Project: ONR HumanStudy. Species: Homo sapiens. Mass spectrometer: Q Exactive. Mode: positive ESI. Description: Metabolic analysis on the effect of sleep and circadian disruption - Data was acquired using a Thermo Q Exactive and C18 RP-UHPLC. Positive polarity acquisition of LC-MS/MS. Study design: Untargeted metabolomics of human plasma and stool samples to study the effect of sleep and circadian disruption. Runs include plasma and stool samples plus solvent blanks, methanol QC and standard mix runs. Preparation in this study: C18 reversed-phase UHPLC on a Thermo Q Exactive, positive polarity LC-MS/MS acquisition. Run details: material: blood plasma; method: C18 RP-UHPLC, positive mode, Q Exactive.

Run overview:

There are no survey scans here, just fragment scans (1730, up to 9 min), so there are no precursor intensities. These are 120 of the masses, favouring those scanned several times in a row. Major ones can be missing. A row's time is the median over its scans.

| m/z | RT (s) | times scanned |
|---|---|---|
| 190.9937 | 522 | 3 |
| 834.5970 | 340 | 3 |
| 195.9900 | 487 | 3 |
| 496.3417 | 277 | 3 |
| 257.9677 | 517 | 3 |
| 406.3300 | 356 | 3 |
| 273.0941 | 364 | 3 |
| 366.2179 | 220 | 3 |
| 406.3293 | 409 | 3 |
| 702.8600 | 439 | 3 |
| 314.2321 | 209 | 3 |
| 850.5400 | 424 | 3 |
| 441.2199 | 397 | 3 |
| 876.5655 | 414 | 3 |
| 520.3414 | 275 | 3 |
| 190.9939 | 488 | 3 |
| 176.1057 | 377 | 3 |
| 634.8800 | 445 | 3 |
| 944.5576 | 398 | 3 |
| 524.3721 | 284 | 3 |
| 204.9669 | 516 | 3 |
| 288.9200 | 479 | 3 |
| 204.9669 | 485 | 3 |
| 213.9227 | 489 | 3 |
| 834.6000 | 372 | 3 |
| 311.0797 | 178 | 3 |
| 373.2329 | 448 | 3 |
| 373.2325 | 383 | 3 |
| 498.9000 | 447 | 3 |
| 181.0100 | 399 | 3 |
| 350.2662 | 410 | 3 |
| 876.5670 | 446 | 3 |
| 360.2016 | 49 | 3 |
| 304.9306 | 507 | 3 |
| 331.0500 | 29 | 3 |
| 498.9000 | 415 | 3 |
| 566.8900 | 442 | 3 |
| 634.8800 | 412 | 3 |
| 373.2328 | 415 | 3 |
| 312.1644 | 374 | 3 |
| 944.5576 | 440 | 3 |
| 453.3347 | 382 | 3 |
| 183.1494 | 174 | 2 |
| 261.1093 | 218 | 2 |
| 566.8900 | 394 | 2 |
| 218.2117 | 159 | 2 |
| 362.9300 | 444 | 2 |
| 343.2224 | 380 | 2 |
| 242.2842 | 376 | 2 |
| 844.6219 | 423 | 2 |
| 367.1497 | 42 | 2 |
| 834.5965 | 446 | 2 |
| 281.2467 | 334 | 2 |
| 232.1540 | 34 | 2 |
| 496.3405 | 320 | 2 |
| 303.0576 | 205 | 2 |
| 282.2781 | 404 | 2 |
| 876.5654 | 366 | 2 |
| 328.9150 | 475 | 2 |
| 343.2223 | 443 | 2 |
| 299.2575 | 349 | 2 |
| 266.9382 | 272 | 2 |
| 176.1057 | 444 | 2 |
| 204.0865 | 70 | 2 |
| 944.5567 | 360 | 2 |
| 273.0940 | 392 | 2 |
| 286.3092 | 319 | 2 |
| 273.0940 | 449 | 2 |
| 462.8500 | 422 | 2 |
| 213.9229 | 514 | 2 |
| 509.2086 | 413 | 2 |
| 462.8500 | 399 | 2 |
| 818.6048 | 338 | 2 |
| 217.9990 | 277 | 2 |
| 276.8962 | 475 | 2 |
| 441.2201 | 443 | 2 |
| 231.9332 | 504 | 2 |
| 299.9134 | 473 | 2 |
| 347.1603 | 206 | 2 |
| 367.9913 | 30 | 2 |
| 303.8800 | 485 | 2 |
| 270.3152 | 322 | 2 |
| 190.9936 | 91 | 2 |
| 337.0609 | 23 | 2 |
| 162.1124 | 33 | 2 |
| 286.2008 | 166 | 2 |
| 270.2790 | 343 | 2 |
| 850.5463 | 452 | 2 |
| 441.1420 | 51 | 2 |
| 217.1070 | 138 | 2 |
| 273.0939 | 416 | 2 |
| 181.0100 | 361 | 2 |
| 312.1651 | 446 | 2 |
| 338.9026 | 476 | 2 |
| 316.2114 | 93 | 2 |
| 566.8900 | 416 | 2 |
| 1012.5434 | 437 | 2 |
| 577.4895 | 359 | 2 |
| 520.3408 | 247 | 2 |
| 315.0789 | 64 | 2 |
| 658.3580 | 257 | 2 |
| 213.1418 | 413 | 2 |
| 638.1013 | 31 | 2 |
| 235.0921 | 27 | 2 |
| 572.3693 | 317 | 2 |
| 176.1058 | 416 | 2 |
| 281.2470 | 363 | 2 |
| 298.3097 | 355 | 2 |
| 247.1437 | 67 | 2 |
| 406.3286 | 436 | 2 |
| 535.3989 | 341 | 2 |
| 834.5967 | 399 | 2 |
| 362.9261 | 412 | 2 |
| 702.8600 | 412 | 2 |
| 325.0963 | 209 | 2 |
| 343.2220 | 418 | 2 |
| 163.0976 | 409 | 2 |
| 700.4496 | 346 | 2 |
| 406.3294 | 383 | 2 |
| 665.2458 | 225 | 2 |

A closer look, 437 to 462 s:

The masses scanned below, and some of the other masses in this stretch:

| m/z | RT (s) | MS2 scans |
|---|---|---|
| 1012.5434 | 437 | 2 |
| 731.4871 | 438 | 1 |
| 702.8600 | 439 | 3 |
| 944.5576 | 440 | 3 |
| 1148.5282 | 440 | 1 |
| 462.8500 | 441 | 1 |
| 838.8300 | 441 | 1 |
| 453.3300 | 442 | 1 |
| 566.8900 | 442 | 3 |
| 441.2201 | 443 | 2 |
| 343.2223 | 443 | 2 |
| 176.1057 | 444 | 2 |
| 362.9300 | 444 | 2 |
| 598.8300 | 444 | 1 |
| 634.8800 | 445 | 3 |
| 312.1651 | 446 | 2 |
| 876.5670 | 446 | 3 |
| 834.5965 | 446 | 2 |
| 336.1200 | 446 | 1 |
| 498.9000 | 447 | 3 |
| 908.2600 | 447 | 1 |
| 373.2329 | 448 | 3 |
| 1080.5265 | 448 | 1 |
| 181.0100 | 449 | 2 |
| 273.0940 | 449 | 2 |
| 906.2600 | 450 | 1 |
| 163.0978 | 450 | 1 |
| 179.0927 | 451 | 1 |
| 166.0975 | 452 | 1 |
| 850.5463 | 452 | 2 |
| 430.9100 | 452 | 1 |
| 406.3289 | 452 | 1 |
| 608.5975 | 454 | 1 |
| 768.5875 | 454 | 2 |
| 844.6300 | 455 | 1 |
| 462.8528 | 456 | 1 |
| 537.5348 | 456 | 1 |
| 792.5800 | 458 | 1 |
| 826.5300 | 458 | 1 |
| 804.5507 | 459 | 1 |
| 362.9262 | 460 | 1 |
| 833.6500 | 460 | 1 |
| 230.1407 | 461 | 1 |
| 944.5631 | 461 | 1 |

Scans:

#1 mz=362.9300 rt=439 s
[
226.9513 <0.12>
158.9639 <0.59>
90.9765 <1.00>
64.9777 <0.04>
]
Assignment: Reads as salt cluster ion. Estimated probability 0.97.

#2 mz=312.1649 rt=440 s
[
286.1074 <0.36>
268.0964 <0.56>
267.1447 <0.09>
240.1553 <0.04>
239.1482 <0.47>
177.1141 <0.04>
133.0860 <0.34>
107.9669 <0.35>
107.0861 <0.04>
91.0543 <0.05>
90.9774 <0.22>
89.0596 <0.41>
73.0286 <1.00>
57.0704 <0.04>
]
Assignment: Likely formula C12H22O8 ([M+NH4]+, ion C12H26NO8+). Estimated probability 0.81.
Chance of each structure for C12H22O8 [M+NH4]+: O=COCCOCCOCCOCCOCCOC=O (in silico), p=0.16; O=C(O)CCOCCOCCOCCOCCC(=O)O, p=0.05; other, p=0.79
Fragment ions: 267.1447 = C11H23O7+ (loss of CH3NO); 239.1482 = C10H23O6+ (loss of C2H3NO2); 133.0860 = C6H13O3+ (loss of C6H13NO5); 107.0861 = C8H11+; 91.0543 = C7H7+; 89.0596 = C4H9O2+; 73.0286 = C3H5O2+; 57.0704 = C4H9+

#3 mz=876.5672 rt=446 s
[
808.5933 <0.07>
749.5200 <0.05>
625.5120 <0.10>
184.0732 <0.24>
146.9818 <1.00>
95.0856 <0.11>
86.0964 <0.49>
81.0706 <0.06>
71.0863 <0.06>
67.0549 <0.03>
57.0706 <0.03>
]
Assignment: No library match. No confident formula. Low-mass fragments fit 95.0856 C7H11+, 86.0964 C5H12N+, 81.0706 C6H9+, 71.0863 C5H11+.

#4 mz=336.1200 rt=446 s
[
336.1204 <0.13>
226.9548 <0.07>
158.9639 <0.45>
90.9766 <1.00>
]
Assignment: Ion formula probably C18H19NNaO4+. This ion alone may not settle the call. Much of the strong signal is not assigned to this ion.

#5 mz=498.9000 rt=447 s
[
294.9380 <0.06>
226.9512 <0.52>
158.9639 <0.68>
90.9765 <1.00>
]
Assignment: Reads as salt cluster ion. Estimated probability 0.96.

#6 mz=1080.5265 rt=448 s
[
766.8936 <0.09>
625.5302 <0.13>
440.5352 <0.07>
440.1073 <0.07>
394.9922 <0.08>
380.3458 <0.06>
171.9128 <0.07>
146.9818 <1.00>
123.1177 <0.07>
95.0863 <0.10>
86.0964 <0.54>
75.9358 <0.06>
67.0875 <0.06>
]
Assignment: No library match. No confident formula. Low-mass fragments fit 123.1177 C9H15+, 95.0863 C7H11+, 86.0964 C5H12N+. Possible markers: 86.0964 (leucine or isoleucine immonium).

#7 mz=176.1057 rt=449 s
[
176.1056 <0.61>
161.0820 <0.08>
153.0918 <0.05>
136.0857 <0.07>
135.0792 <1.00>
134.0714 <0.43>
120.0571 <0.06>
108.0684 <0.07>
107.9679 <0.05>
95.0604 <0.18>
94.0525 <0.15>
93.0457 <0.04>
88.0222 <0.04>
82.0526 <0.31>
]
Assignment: Ion formula probably C11H14NO+. A better scan would help confirm this.

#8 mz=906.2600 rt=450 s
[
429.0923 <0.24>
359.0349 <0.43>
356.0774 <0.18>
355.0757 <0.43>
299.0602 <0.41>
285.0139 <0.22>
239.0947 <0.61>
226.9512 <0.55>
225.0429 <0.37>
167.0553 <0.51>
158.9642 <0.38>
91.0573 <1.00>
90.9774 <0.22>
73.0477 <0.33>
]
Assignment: Reads as siloxane background ion. Estimated probability 0.95.

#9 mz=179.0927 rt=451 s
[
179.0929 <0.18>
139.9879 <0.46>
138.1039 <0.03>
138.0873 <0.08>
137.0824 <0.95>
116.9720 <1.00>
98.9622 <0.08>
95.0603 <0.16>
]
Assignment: Composition C8H11N4O+; not identified further. A better scan would help confirm this.

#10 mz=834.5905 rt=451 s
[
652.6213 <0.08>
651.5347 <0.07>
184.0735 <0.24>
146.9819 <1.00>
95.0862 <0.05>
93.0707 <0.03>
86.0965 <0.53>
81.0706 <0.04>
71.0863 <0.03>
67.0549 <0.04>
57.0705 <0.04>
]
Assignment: Ion formula probably C46H86NNaO8P+. Estimated probability 0.63. Class: Glycerophospholipids.
Fragment ions: 652.6213 = C41H82NO4+ (loss of C5H4NaO4P); 146.9819 = C2H5NaO4P+; 95.0862 = C7H11+; 86.0965 = C5H12N+

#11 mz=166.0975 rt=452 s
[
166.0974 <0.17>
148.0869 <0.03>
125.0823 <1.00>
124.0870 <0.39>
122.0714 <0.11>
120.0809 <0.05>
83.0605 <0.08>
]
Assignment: Likely formula C8H11N3O ([M+H]+, ion C8H12N3O+).

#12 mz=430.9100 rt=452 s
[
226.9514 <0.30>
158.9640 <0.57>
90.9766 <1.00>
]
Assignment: Reads as salt cluster ion. Estimated probability 0.80.

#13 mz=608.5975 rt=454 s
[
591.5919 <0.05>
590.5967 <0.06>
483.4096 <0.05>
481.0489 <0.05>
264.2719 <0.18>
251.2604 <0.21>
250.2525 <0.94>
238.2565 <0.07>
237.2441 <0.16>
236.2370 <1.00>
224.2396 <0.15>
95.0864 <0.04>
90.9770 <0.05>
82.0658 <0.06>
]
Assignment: Tentatively the lipid Cer 39:1;O2 (C39H77NO3, [M+H]+). Estimated probability 0.63.
Fragment ions: 250.2525 = C17H32N+; 236.2370 = C16H30N+; 95.0864 = C7H11+; 82.0658 = C5H8N+

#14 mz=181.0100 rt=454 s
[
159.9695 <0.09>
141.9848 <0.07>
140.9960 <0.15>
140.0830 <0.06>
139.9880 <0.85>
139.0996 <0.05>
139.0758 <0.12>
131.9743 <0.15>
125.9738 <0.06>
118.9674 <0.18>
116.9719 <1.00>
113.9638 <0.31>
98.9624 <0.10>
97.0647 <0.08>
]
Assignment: Reads as inorganic or metal-containing ion. A better scan would help confirm this. Estimated probability 0.73.

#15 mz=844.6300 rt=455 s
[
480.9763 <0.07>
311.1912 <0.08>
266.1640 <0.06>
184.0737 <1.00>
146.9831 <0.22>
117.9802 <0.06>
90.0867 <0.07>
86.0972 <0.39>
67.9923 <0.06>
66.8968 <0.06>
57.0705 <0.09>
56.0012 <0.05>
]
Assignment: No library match. No confident formula. Low-mass fragments fit 86.0972 C5H12N+, 57.0705 C4H9+.

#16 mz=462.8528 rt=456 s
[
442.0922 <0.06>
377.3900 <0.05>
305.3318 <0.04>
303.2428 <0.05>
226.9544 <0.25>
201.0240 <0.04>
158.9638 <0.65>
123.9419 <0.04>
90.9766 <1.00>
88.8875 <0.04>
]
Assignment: Reads as salt cluster ion (C4H8O10Cl2Na6K+). Estimated probability 0.87.

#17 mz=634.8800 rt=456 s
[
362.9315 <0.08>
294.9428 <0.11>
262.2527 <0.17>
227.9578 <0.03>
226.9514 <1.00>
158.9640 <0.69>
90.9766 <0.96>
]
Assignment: Reads as salt cluster ion. Estimated probability 0.80.

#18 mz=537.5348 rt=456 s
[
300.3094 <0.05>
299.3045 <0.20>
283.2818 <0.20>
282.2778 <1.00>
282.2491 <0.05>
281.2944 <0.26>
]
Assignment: [M+H]+ of C34H68N2O2; a weak lead is N-[2-(hexadecanoylamino)ethyl]hexadecanamide, CCCCCCCCCCCCCCCC(=O)NCCNC(=O)CCCCCCCCCCCCCCC or something close to it. Estimated probability 0.68. Class: Fatty Acyls.
Fragment ions: 299.3045 = C18H39N2O+; 282.2778 = C18H36NO+; 281.2944 = C18H37N2+

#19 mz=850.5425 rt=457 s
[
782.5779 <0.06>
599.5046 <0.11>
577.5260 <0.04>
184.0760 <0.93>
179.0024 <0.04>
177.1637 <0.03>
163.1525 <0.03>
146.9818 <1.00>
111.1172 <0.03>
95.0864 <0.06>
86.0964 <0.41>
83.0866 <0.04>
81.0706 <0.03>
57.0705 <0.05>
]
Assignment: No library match. No confident formula. Low-mass fragments fit 95.0864 C7H11+, 86.0964 C5H12N+.

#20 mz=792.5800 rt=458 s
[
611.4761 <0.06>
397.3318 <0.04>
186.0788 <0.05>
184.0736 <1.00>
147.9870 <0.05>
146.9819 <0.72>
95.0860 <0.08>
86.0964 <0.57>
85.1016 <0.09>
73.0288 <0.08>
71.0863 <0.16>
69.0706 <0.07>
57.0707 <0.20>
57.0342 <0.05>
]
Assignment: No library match. No confident formula. Low-mass fragments fit 95.0860 C7H11+, 86.0964 C5H12N+, 85.1016 C6H13+, 73.0288 C3H5O2+, 71.0863 C5H11+, 69.0706 C5H9+, 57.0707 C4H9+, 57.0342 C3H5O+.

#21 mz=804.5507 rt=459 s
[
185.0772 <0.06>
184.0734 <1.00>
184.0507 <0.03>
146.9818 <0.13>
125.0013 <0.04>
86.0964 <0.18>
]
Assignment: [M+H]+ of PC 38:7, C46H78NO8P. Estimated probability 0.92.
Fragment ions: 184.0734 = C5H15NO4P+; 86.0964 = C5H12N+

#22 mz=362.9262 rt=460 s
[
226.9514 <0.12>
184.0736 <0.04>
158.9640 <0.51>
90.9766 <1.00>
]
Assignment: Reads as salt cluster ion. Estimated probability 0.80.

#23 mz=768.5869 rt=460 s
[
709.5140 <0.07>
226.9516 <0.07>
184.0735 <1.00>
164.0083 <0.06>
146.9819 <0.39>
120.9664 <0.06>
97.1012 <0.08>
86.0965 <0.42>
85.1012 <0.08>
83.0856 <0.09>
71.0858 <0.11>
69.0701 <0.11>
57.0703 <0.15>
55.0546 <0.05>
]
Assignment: Ion formula probably C42H84NNaO7P+. Estimated probability 0.85. Class: Glycerophospholipids.
Fragment ions: 709.5140 = C39H75NaO7P+ (loss of C3H9N); 164.0083 = C2H8NNaO4P+; 146.9819 = C2H5NaO4P+; 97.1012 = C7H13+; 86.0965 = C5H12N+; 85.1012 = C6H13+; 83.0856 = C6H11+; 71.0858 = C5H11+; 69.0701 = C5H9+; 57.0703 = C4H9+; 55.0546 = C4H7+

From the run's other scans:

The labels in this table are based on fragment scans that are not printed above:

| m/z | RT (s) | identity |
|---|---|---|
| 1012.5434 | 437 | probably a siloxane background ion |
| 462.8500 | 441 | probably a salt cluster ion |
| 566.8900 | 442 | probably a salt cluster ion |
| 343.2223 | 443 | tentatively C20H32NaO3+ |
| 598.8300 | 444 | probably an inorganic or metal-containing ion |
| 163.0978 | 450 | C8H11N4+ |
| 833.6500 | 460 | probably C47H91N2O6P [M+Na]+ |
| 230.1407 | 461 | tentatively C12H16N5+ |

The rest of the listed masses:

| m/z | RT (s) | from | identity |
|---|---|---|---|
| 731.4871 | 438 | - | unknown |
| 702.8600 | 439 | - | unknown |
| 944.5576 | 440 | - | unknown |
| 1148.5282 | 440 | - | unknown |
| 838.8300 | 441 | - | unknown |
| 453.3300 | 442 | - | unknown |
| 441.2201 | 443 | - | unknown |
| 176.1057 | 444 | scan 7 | tentatively C11H14NO+ |
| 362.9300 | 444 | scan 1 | probably a salt cluster ion |
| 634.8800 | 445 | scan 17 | probably a salt cluster ion |
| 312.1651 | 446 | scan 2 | probably C12H22O8 [M+NH4]+ |
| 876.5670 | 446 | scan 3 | unknown |
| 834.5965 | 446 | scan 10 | tentatively C46H86NNaO8P+ |
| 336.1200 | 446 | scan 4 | tentatively C18H19NNaO4+ (the spectrum may be mixed) |
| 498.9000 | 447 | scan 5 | probably a salt cluster ion |
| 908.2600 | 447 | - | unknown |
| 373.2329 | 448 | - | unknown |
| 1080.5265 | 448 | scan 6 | unknown |
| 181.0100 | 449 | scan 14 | probably an inorganic or metal-containing ion |
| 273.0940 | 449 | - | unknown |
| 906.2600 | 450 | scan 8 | probably a siloxane background ion |
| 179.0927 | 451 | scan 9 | probably C8H11N4O+ |
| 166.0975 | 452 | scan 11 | probably C8H11N3O [M+H]+ |
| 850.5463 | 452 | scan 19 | unknown |
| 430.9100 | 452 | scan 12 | probably a salt cluster ion |
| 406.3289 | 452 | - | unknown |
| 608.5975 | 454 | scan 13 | tentatively Cer 39:1;O2, C39H77NO3 [M+H]+ |
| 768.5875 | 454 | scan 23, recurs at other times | tentatively C42H84NNaO7P+ (perhaps background, or a peak's tail) |
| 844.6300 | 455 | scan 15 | unknown |
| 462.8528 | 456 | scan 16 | probably a salt cluster ion |
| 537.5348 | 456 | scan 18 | tentatively N-[2-(hexadecanoylamino)ethyl]hexadecanamide or an isomer, C34H68N2O2 [M+H]+, usually a lab contaminant |
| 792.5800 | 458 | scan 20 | unknown |
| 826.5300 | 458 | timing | probably [M+Na]+ of the molecule that gives 804.5507 (PC 38:7) |
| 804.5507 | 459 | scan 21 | PC 38:7, C46H78NO8P [M+H]+ |
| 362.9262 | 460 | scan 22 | probably a salt cluster ion |
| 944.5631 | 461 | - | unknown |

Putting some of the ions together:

- At 459 s, 2 masses probably come from one molecule, PC 38:7 (C46H78NO8P): 804.5507 [M+H]+ and 826.5300 [M+Na]+.